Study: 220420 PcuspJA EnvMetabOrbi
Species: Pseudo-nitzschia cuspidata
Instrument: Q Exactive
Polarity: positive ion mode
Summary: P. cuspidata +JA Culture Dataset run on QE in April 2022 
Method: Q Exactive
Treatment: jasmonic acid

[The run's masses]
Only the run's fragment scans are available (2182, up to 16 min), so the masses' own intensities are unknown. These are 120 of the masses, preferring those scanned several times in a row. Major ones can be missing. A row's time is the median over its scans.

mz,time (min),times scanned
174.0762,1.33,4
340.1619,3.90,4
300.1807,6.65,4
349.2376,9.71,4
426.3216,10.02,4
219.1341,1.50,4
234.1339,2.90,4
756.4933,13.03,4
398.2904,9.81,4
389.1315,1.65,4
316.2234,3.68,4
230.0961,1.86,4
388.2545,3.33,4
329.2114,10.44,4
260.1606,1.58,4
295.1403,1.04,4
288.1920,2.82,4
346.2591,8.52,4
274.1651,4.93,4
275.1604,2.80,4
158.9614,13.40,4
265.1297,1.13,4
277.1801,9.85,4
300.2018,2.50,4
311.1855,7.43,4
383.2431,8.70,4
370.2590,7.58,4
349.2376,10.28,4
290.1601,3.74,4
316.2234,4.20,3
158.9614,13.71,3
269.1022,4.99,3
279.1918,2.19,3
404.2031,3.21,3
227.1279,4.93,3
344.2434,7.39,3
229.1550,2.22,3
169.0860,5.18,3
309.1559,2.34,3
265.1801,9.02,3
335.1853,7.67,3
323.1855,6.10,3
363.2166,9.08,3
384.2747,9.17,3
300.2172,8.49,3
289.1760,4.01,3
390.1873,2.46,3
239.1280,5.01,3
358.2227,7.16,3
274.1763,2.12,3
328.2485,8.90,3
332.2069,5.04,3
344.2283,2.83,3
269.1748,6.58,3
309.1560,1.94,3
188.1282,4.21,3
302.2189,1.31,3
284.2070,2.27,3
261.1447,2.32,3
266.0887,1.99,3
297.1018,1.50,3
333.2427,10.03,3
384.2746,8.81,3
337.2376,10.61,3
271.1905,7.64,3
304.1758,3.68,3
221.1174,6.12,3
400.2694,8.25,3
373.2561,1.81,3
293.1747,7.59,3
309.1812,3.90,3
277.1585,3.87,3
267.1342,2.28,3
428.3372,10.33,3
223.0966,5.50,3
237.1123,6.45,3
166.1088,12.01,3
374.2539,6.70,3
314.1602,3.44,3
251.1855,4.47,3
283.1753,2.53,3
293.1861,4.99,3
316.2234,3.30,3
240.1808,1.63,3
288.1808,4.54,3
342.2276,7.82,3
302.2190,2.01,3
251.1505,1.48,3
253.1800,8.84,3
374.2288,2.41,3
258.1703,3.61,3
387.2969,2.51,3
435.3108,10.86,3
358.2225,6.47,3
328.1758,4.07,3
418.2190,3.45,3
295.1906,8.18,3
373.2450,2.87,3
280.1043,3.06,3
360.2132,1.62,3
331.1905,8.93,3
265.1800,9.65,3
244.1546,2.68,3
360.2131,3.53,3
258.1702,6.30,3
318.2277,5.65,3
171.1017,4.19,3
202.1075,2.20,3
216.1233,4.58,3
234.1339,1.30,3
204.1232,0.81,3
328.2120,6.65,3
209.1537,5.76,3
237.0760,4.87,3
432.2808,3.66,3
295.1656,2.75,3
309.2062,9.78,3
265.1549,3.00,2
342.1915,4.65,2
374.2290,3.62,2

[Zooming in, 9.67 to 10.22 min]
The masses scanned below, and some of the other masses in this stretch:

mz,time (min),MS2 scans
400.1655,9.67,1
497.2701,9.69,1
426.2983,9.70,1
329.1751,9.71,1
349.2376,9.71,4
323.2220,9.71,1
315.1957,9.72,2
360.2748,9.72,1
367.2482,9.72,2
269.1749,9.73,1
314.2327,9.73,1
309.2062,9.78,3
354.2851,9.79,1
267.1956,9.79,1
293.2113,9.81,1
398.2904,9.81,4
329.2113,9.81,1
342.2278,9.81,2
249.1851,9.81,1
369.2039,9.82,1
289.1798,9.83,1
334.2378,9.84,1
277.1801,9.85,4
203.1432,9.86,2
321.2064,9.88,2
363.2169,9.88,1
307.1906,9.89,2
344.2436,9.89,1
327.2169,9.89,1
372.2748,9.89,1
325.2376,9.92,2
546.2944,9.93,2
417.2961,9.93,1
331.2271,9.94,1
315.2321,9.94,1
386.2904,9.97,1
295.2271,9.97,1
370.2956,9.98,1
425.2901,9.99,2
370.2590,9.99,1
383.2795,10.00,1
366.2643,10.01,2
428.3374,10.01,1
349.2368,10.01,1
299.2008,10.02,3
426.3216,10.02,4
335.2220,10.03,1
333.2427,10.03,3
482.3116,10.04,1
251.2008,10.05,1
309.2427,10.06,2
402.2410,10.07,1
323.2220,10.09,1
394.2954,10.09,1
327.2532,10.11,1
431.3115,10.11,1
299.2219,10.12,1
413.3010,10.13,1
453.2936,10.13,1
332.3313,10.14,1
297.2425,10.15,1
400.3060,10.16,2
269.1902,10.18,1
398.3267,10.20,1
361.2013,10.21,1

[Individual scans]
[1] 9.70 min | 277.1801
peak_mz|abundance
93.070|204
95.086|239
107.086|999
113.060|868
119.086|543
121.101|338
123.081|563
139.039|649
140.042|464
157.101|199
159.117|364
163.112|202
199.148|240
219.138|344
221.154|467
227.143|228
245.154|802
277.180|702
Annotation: Ion formula C17H25O3+; adduct and structure open.
Peaks: 93.070 = C7H9+ | 95.086 = C7H11+ | 107.086 = C8H11+ | 113.060 = C6H9O2+ | 119.086 = C9H11+ | 139.039 = C7H7O3+ | 157.101 = C12H13+ | 159.117 = C12H15+ | 163.112 = C11H15O+ | 199.148 = C15H19+ loss of C2H6O3 | 219.138 = C14H19O2+ loss of C3H6O | 221.154 = C14H21O2+ loss of C3H4O | 227.143 = C16H19O+ | 245.154 = C16H21O2+ loss of CH4O | 277.180 = C17H25O3+ (precursor)

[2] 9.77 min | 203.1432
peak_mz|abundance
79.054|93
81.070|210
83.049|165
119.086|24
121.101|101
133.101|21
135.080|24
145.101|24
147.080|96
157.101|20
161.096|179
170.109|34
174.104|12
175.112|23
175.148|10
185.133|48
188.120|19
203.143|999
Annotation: Ion formula C14H19O+; adduct and structure open.
Peaks: 79.054 = C6H7+ | 81.070 = C6H9+ | 83.049 = C5H7O+ | 119.086 = C9H11+ loss of C5H8O | 135.080 = C9H11O+ loss of C5H8 | 145.101 = C11H13+ loss of C3H6O | 147.080 = C10H11O+ loss of C4H8 | 157.101 = C12H13+ loss of C2H6O | 161.096 = C11H13O+ loss of C3H6 | 170.109 = C13H14+• | 175.112 = C12H15O+ loss of C2H4 | 175.148 = C13H19+ loss of CO | 185.133 = C14H17+ loss of H2O | 203.143 = C14H19O+ (precursor)

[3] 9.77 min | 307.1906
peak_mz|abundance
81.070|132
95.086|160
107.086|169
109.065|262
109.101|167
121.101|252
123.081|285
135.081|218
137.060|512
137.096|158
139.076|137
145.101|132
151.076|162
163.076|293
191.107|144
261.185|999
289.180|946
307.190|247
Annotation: Ion formula C18H27O4+; adduct and structure open.
Peaks: 81.070 = C6H9+ | 95.086 = C7H11+ | 107.086 = C8H11+ | 109.065 = C7H9O+ | 109.101 = C8H13+ | 135.081 = C9H11O+ | 137.060 = C8H9O2+ | 139.076 = C8H11O2+ | 145.101 = C11H13+ | 151.076 = C9H11O2+ | 163.076 = C10H11O2+ | 191.107 = C12H15O2+ | 261.185 = C17H25O2+ loss of CH2O2 | 289.180 = C18H25O3+ loss of H2O | 307.190 = C18H27O4+ (precursor)

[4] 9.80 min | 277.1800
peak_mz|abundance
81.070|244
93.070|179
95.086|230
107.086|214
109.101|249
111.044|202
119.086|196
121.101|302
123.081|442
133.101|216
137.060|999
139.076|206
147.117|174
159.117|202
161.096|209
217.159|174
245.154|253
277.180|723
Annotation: Ion formula C17H25O3+; adduct and structure open.
Peaks: 81.070 = C6H9+ | 93.070 = C7H9+ | 95.086 = C7H11+ | 107.086 = C8H11+ | 109.101 = C8H13+ | 111.044 = C6H7O2+ | 119.086 = C9H11+ | 137.060 = C8H9O2+ | 139.076 = C8H11O2+ | 147.117 = C11H15+ | 159.117 = C12H15+ | 161.096 = C11H13O+ | 217.159 = C15H21O+ loss of C2H4O2 | 245.154 = C16H21O2+ loss of CH4O | 277.180 = C17H25O3+ (precursor)

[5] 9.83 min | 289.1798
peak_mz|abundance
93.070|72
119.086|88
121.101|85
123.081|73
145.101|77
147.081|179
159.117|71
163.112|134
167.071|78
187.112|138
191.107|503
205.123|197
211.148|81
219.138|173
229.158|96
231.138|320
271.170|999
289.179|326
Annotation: Ion formula C18H25O3+; adduct and structure open.
Peaks: 93.070 = C7H9+ | 119.086 = C9H11+ | 145.101 = C11H13+ | 147.081 = C10H11O+ | 159.117 = C12H15+ | 163.112 = C11H15O+ | 167.071 = C9H11O3+ | 187.112 = C13H15O+ | 191.107 = C12H15O2+ loss of C6H10O | 205.123 = C13H17O2+ loss of C5H8O | 211.148 = C16H19+ loss of C2H6O3 | 219.138 = C14H19O2+ loss of C4H6O | 229.158 = C16H21O+ loss of C2H4O2 | 231.138 = C15H19O2+ loss of C3H6O | 271.170 = C18H23O2+ loss of H2O | 289.179 = C18H25O3+ (precursor)

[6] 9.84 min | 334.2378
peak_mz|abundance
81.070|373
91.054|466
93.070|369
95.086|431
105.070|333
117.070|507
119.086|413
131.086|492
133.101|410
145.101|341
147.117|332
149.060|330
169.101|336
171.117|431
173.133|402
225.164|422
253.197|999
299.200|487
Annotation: Likely formula C20H28O3 ([M+NH4]+, ion C20H32NO3+).
Peaks: 81.070 = C6H9+ | 91.054 = C7H7+ | 93.070 = C7H9+ | 95.086 = C7H11+ | 105.070 = C8H9+ | 117.070 = C9H9+ | 119.086 = C9H11+ | 131.086 = C10H11+ | 145.101 = C11H13+ | 147.117 = C11H15+ | 149.060 = C9H9O2+ | 169.101 = C13H13+ | 171.117 = C13H15+ | 173.133 = C13H17+ | 225.164 = C17H21+ | 299.200 = C20H27O2+ loss of H2O + NH3

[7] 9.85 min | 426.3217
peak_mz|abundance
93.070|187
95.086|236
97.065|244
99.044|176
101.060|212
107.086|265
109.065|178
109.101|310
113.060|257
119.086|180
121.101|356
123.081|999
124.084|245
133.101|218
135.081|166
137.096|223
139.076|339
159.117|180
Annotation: Likely formula C24H40O5 ([M+NH4]+, ion C24H44NO5+).
Peaks: 93.070 = C7H9+ | 95.086 = C7H11+ | 97.065 = C6H9O+ | 99.044 = C5H7O2+ | 101.060 = C5H9O2+ | 107.086 = C8H11+ | 109.065 = C7H9O+ | 109.101 = C8H13+ | 113.060 = C6H9O2+ | 119.086 = C9H11+ | 135.081 = C9H11O+ | 139.076 = C8H11O2+ | 159.117 = C12H15+

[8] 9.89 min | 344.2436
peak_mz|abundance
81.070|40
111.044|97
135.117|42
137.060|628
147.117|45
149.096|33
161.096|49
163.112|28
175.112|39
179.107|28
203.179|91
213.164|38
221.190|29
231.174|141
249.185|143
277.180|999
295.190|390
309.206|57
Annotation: Ion formula C18H34NO5+; adduct and structure open.
Peaks: 81.070 = C6H9+ | 111.044 = C6H7O2+ | 135.117 = C10H15+ | 137.060 = C8H9O2+ | 147.117 = C11H15+ | 161.096 = C11H13O+ | 203.179 = C15H23+ | 231.174 = C16H23O+ | 249.185 = C16H25O2+ | 277.180 = C17H25O3+ | 295.190 = C17H27O4+ | 309.206 = C18H29O4+ loss of H2O + NH3

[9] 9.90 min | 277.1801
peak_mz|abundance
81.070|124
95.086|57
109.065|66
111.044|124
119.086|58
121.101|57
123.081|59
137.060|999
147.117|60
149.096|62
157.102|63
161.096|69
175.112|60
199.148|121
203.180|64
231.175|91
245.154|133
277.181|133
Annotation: Ion formula C17H25O3+; adduct and structure open.
Peaks: 81.070 = C6H9+ | 95.086 = C7H11+ | 109.065 = C7H9O+ | 111.044 = C6H7O2+ | 119.086 = C9H11+ | 137.060 = C8H9O2+ | 147.117 = C11H15+ | 149.096 = C10H13O+ | 157.102 = C12H13+ | 161.096 = C11H13O+ | 175.112 = C12H15O+ | 199.148 = C15H19+ loss of C2H6O3 | 203.180 = C15H23+ loss of C2H2O3 | 231.175 = C16H23O+ loss of CH2O2 | 245.154 = C16H21O2+ loss of CH4O | 277.181 = C17H25O3+ (precursor)

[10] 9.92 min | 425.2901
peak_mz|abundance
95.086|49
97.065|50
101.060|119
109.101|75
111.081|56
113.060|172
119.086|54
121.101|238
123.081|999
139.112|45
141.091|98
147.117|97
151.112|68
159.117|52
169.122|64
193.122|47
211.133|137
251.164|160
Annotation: Ion formula C24H41O6+; adduct and structure open.
Peaks: 95.086 = C7H11+ | 97.065 = C6H9O+ | 101.060 = C5H9O2+ | 109.101 = C8H13+ | 111.081 = C7H11O+ | 113.060 = C6H9O2+ | 119.086 = C9H11+ | 139.112 = C9H15O+ | 141.091 = C8H13O2+ | 147.117 = C11H15+ | 151.112 = C10H15O+ | 159.117 = C12H15+ | 169.122 = C10H17O2+ | 193.122 = C12H17O2+ | 211.133 = C12H19O3+ | 251.164 = C15H23O3+

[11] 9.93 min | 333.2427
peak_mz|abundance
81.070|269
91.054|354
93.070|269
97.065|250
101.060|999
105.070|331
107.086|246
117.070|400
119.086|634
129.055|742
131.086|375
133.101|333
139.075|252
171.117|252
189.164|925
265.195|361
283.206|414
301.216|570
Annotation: Ion formula C21H33O3+; adduct and structure open.
Peaks: 81.070 = C6H9+ | 91.054 = C7H7+ | 93.070 = C7H9+ | 97.065 = C6H9O+ | 101.060 = C5H9O2+ | 105.070 = C8H9+ | 107.086 = C8H11+ | 117.070 = C9H9+ | 119.086 = C9H11+ | 129.055 = C6H9O3+ | 131.086 = C10H11+ | 139.075 = C8H11O2+ | 171.117 = C13H15+ | 189.164 = C14H21+ | 265.195 = C20H25+ | 283.206 = C20H27O+ | 301.216 = C20H29O2+ loss of CH4O

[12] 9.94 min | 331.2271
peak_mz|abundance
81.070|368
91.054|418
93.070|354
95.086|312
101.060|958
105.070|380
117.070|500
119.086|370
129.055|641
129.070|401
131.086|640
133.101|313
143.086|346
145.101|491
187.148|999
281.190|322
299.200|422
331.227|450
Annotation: Ion formula C21H31O3+; adduct and structure open.
Peaks: 81.070 = C6H9+ | 91.054 = C7H7+ | 93.070 = C7H9+ | 95.086 = C7H11+ | 101.060 = C5H9O2+ | 105.070 = C8H9+ | 117.070 = C9H9+ | 119.086 = C9H11+ | 129.055 = C6H9O3+ | 129.070 = C10H9+ | 131.086 = C10H11+ | 143.086 = C11H11+ | 145.101 = C11H13+ | 187.148 = C14H19+ | 281.190 = C20H25O+ | 299.200 = C20H27O2+ loss of CH4O | 331.227 = C21H31O3+ (precursor)

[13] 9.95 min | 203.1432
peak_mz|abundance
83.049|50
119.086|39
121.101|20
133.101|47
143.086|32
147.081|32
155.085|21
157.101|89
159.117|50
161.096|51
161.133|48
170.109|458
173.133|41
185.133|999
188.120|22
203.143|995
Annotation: Ion formula C14H19O+; adduct and structure open.
Peaks: 83.049 = C5H7O+ | 157.101 = C12H13+ loss of C2H6O | 159.117 = C12H15+ loss of C2H4O | 161.096 = C11H13O+ loss of C3H6 | 161.133 = C12H17+ loss of C2H2O | 170.109 = C13H14+• | 173.133 = C13H17+ loss of CH2O | 185.133 = C14H17+ loss of H2O | 203.143 = C14H19O+ (precursor)

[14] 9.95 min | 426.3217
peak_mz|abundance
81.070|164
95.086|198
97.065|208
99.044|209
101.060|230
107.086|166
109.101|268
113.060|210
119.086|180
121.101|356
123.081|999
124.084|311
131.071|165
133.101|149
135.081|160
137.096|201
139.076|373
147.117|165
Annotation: Likely formula C24H40O5 ([M+NH4]+, ion C24H44NO5+).
Peaks: 81.070 = C6H9+ | 95.086 = C7H11+ | 97.065 = C6H9O+ | 99.044 = C5H7O2+ | 101.060 = C5H9O2+ | 107.086 = C8H11+ | 109.101 = C8H13+ | 113.060 = C6H9O2+ | 119.086 = C9H11+ | 131.071 = C6H11O3+ | 135.081 = C9H11O+ | 139.076 = C8H11O2+ | 147.117 = C11H15+

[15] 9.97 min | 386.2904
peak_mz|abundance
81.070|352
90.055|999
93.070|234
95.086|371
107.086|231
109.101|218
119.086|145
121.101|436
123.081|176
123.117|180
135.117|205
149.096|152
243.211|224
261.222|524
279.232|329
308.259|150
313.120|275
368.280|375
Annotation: Likely formula C21H39NO5 ([M+H]+, ion C21H40NO5+).
Peaks: 81.070 = C6H9+ | 90.055 = C3H8NO2+ | 93.070 = C7H9+ | 95.086 = C7H11+ | 107.086 = C8H11+ | 109.101 = C8H13+ | 119.086 = C9H11+ | 123.117 = C9H15+ | 135.117 = C10H15+ | 149.096 = C10H13O+ | 243.211 = C18H27+ | 261.222 = C18H29O+ | 279.232 = C18H31O2+ | 308.259 = C19H34NO2+ loss of C2H6O3 | 368.280 = C21H38NO4+ loss of H2O

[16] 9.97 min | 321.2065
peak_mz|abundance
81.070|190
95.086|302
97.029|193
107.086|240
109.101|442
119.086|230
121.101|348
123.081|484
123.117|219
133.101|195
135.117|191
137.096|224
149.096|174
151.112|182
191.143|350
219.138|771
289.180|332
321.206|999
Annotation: Ion formula C19H29O4+; adduct and structure open.
Peaks: 81.070 = C6H9+ | 95.086 = C7H11+ | 97.029 = C5H5O2+ | 107.086 = C8H11+ | 109.101 = C8H13+ | 119.086 = C9H11+ | 123.117 = C9H15+ | 135.117 = C10H15+ | 149.096 = C10H13O+ | 151.112 = C10H15O+ | 191.143 = C13H19O+ | 219.138 = C14H19O2+ | 289.180 = C18H25O3+ loss of CH4O | 321.206 = C19H29O4+ (precursor)

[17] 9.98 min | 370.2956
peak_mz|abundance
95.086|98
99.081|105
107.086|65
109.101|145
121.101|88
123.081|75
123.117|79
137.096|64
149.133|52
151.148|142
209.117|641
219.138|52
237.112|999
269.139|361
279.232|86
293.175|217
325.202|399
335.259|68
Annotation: Likely formula C21H36O4 ([M+NH4]+, ion C21H40NO4+). Much of the strong signal is not assigned to this ion.

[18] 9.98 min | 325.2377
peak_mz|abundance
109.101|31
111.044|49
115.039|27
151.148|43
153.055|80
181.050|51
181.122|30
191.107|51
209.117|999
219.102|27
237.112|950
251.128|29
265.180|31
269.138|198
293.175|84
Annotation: Likely formula C19H32O4 ([M+H]+, ion C19H33O4+). Much of the strong signal is not assigned to this ion.

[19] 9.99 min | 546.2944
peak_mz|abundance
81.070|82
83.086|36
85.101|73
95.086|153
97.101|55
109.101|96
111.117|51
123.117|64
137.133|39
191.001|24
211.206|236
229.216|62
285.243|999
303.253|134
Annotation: Tentatively the lipid SQMG 14:0 (C23H44O11S, [M+NH4]+).
Peaks: 81.070 = C6H9+ | 85.101 = C6H13+ | 95.086 = C7H11+ | 97.101 = C7H13+ | 109.101 = C8H13+ | 111.117 = C8H15+ | 123.117 = C9H15+ | 211.206 = C14H27O+ | 229.216 = C14H29O2+ | 285.243 = C17H33O3+ | 303.253 = C17H35O4+

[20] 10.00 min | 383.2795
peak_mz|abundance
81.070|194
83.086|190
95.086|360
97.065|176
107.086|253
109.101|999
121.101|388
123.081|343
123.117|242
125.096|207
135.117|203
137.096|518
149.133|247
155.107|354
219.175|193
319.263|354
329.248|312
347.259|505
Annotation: Ion formula C22H39O5+; adduct and structure open.
Peaks: 81.070 = C6H9+ | 83.086 = C6H11+ | 95.086 = C7H11+ | 97.065 = C6H9O+ | 107.086 = C8H11+ | 109.101 = C8H13+ | 123.117 = C9H15+ | 125.096 = C8H13O+ | 135.117 = C10H15+ | 149.133 = C11H17+ | 155.107 = C9H15O2+ | 219.175 = C15H23O+ | 319.263 = C21H35O2+ loss of CH2O2 + H2O | 329.248 = C22H33O2+ loss of 3 H2O | 347.259 = C22H35O3+ loss of 2 H2O

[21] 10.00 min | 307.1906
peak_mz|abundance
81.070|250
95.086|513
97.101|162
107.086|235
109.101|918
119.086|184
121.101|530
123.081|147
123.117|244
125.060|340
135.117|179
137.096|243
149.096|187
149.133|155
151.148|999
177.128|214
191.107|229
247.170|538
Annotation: Ion formula C18H27O4+; adduct and structure open.
Peaks: 81.070 = C6H9+ | 95.086 = C7H11+ | 97.101 = C7H13+ | 107.086 = C8H11+ | 109.101 = C8H13+ | 119.086 = C9H11+ | 123.117 = C9H15+ | 125.060 = C7H9O2+ | 135.117 = C10H15+ | 149.096 = C10H13O+ | 149.133 = C11H17+ | 151.148 = C11H19+ | 177.128 = C12H17O+ | 191.107 = C12H15O2+ | 247.170 = C16H23O2+ loss of C2H4O2

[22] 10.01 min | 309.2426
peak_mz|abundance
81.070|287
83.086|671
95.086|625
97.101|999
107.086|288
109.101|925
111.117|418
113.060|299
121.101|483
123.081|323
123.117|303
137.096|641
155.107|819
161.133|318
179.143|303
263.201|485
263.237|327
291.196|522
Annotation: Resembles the [M+H]+ spectrum of FA 18:2 (m/z 281.2475); the precursor differs by +CO. That gives C19H32O3 ([M+H]+). The scaffold is a hypothesis.
Peaks: 81.070 = C6H9+ | 83.086 = C6H11+ | 95.086 = C7H11+ | 97.101 = C7H13+ | 107.086 = C8H11+ | 109.101 = C8H13+ | 111.117 = C8H15+ | 123.117 = C9H15+ | 161.133 = C12H17+ | 179.143 = C12H19O+ | 263.237 = C18H31O+ loss of CH2O2

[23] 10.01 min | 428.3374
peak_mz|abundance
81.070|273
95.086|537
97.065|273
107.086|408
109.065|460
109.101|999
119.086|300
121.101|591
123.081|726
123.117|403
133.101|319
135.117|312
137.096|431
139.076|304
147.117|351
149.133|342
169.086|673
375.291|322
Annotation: Ion formula C24H46NO5+; adduct and structure open.
Peaks: 81.070 = C6H9+ | 95.086 = C7H11+ | 97.065 = C6H9O+ | 107.086 = C8H11+ | 109.065 = C7H9O+ | 109.101 = C8H13+ | 119.086 = C9H11+ | 123.117 = C9H15+ | 135.117 = C10H15+ | 139.076 = C8H11O2+ | 147.117 = C11H15+ | 149.133 = C11H17+ | 169.086 = C9H13O3+

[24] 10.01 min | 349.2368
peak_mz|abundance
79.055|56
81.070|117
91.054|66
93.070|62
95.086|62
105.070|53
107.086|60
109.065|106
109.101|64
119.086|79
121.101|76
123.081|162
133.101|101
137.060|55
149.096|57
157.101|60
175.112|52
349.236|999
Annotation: Tentative composition C21H33O4+.
Peaks: 79.055 = C6H7+ | 81.070 = C6H9+ | 91.054 = C7H7+ | 93.070 = C7H9+ | 95.086 = C7H11+ | 105.070 = C8H9+ | 107.086 = C8H11+ | 109.065 = C7H9O+ | 109.101 = C8H13+ | 119.086 = C9H11+ | 137.060 = C8H9O2+ | 149.096 = C10H13O+ | 157.101 = C12H13+ | 175.112 = C12H15O+ | 349.236 = C21H33O4+ (precursor)

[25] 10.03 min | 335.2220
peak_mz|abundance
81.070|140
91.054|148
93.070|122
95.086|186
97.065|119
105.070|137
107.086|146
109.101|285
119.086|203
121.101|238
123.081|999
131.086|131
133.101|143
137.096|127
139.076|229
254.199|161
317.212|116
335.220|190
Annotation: Ion formula C20H31O4+; adduct and structure open.
Peaks: 81.070 = C6H9+ | 91.054 = C7H7+ | 93.070 = C7H9+ | 95.086 = C7H11+ | 97.065 = C6H9O+ | 105.070 = C8H9+ | 107.086 = C8H11+ | 109.101 = C8H13+ | 119.086 = C9H11+ | 131.086 = C10H11+ | 139.076 = C8H11O2+ | 317.212 = C20H29O3+ loss of H2O | 335.220 = C20H31O4+ (precursor)

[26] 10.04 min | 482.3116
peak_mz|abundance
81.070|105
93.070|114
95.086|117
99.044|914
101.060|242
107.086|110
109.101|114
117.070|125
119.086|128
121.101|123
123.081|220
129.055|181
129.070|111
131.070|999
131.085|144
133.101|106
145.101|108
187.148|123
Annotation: Likely formula C26H40O7 ([M+NH4]+, ion C26H44NO7+).
Peaks: 81.070 = C6H9+ | 93.070 = C7H9+ | 95.086 = C7H11+ | 99.044 = C5H7O2+ | 101.060 = C5H9O2+ | 107.086 = C8H11+ | 109.101 = C8H13+ | 117.070 = C9H9+ | 119.086 = C9H11+ | 129.055 = C6H9O3+ | 129.070 = C10H9+ | 131.070 = C6H11O3+ | 131.085 = C10H11+ | 145.101 = C11H13+ | 187.148 = C14H19+

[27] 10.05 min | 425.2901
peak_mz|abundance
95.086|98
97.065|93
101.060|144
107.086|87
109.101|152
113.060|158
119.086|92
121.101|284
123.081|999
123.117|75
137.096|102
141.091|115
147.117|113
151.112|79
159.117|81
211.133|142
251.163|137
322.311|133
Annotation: Ion formula C24H41O6+; adduct and structure open.
Peaks: 95.086 = C7H11+ | 97.065 = C6H9O+ | 101.060 = C5H9O2+ | 107.086 = C8H11+ | 109.101 = C8H13+ | 113.060 = C6H9O2+ | 119.086 = C9H11+ | 123.117 = C9H15+ | 141.091 = C8H13O2+ | 147.117 = C11H15+ | 151.112 = C10H15O+ | 159.117 = C12H15+ | 211.133 = C12H19O3+ | 251.163 = C15H23O3+

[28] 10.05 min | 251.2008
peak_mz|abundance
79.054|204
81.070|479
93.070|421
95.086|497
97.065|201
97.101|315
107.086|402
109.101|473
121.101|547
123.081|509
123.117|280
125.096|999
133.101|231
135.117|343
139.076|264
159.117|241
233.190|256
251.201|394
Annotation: Ion formula C16H27O2+; adduct and structure open.
Peaks: 79.054 = C6H7+ | 81.070 = C6H9+ | 93.070 = C7H9+ | 95.086 = C7H11+ | 97.065 = C6H9O+ | 97.101 = C7H13+ | 107.086 = C8H11+ | 109.101 = C8H13+ | 123.117 = C9H15+ | 125.096 = C8H13O+ | 135.117 = C10H15+ | 139.076 = C8H11O2+ | 233.190 = C16H25O+ loss of H2O | 251.201 = C16H27O2+ (precursor)

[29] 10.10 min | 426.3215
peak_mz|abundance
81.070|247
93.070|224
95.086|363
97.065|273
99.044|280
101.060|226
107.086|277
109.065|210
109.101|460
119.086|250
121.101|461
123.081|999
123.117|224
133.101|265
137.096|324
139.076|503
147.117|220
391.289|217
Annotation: Likely formula C24H40O5 ([M+NH4]+, ion C24H44NO5+).
Peaks: 81.070 = C6H9+ | 93.070 = C7H9+ | 95.086 = C7H11+ | 97.065 = C6H9O+ | 99.044 = C5H7O2+ | 101.060 = C5H9O2+ | 107.086 = C8H11+ | 109.065 = C7H9O+ | 109.101 = C8H13+ | 119.086 = C9H11+ | 123.117 = C9H15+ | 139.076 = C8H11O2+ | 147.117 = C11H15+

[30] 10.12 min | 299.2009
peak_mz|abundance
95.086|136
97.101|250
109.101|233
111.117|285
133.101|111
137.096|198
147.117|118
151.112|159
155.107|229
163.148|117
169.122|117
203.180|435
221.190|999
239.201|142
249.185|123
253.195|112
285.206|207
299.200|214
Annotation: Tentative composition C20H27O2+.
Peaks: 95.086 = C7H11+ | 97.101 = C7H13+ | 109.101 = C8H13+ | 111.117 = C8H15+ | 147.117 = C11H15+ | 151.112 = C10H15O+ | 155.107 = C9H15O2+ | 163.148 = C12H19+ | 169.122 = C10H17O2+ | 203.180 = C15H23+ loss of C5H4O2 | 249.185 = C16H25O2+ loss of C4H2 | 253.195 = C19H25+ loss of CH2O2 | 299.200 = C20H27O2+ (precursor)

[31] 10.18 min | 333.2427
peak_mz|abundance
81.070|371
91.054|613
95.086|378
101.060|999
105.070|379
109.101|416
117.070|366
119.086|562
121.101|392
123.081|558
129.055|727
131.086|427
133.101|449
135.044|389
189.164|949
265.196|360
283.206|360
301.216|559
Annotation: Ion formula C21H33O3+; adduct and structure open.
Peaks: 81.070 = C6H9+ | 91.054 = C7H7+ | 95.086 = C7H11+ | 101.060 = C5H9O2+ | 105.070 = C8H9+ | 109.101 = C8H13+ | 117.070 = C9H9+ | 119.086 = C9H11+ | 129.055 = C6H9O3+ | 131.086 = C10H11+ | 135.044 = C8H7O2+ | 189.164 = C14H21+ | 265.196 = C20H25+ | 283.206 = C20H27O+ | 301.216 = C20H29O2+ loss of CH4O

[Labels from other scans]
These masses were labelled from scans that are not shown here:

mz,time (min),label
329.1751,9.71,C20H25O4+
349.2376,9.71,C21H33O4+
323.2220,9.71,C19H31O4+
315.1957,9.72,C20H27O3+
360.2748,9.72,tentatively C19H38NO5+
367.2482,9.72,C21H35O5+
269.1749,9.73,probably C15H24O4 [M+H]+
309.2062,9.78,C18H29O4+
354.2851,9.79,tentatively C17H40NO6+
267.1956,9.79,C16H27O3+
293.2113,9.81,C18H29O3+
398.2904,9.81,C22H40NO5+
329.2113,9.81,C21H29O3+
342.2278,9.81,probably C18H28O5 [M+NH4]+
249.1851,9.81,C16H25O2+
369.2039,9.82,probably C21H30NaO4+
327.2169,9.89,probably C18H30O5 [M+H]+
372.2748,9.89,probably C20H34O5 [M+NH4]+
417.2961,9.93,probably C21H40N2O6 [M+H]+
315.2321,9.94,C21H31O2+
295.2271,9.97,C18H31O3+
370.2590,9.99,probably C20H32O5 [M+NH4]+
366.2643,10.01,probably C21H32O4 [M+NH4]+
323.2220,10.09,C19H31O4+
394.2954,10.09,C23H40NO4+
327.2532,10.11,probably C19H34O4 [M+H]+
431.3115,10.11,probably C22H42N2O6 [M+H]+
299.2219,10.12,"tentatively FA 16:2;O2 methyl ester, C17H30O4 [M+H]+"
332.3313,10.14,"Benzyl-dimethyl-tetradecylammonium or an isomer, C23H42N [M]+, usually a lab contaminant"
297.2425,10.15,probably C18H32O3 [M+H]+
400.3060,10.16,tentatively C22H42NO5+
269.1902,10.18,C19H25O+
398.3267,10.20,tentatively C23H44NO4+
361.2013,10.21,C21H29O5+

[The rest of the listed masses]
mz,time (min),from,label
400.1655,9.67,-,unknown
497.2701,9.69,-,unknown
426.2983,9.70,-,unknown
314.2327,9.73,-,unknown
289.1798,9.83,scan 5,C18H25O3+
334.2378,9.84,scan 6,probably C20H28O3 [M+NH4]+
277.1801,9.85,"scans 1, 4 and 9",C17H25O3+
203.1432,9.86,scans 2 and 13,C14H19O+
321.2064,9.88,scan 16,C19H29O4+
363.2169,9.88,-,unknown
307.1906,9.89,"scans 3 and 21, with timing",probably [M+H-H2O]+ of the molecule that gives 342.2278 (C18H28O5)
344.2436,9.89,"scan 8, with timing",probably [M+NH4]+ of the molecule that gives 327.2169 (C18H30O5)
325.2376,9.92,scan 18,probably C19H32O4 [M+H]+ (the spectrum may be mixed)
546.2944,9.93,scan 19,"tentatively SQMG 14:0, C23H44O11S [M+NH4]+"
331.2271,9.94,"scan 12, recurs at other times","C21H31O3+ (perhaps background, or a peak's tail)"
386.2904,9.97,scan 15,probably C21H39NO5 [M+H]+
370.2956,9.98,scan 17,probably C21H36O4 [M+NH4]+ (the spectrum may be mixed)
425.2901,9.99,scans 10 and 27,C24H41O6+
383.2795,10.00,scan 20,C22H39O5+
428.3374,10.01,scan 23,C24H46NO5+
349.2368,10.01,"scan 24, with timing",probably [M+H]+ of the molecule that gives 366.2643 (C21H32O4)
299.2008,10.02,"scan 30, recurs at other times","tentatively C20H27O2+ (perhaps background, or a peak's tail)"
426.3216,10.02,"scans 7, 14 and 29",probably C24H40O5 [M+NH4]+
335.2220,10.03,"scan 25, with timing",probably [M+H-H2O]+ of the molecule that gives 370.2590 (C20H32O5)
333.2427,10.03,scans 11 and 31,C21H33O3+
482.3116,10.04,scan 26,probably C26H40O7 [M+NH4]+
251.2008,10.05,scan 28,C16H27O2+
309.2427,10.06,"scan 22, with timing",probably [M+H-H2O]+ of the molecule that gives 327.2532 (C19H34O4)
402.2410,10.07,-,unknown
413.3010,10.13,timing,probably [M+H-H2O]+ of the molecule that gives 431.3115 (C22H42N2O6)
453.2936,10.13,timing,probably [M+Na]+ of the molecule that gives 431.3115 (C22H42N2O6)

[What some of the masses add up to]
- At 9.81 min, 2 masses probably come from one molecule, C18H28O5: 342.2278 [M+NH4]+ and 307.1906 [M+H-H2O]+.
- At 9.89 min, 2 masses probably come from one molecule, C18H30O5: 327.2169 [M+H]+ and 344.2436 [M+NH4]+.
- At 9.99 min, 2 masses probably come from one molecule, C20H32O5: 370.2590 [M+NH4]+ and 335.2220 [M+H-H2O]+.
- At 10.01 min, 2 masses probably come from one molecule, C21H32O4: 366.2643 [M+NH4]+ and 349.2368 [M+H]+.
- At 10.11 min, 2 masses probably come from one molecule, C19H34O4: 327.2532 [M+H]+ and 309.2427 [M+H-H2O]+.
- At 10.11 min, 3 masses probably come from one molecule, C22H42N2O6: 431.3115 [M+H]+, 453.2936 [M+Na]+ and 413.3010 [M+H-H2O]+.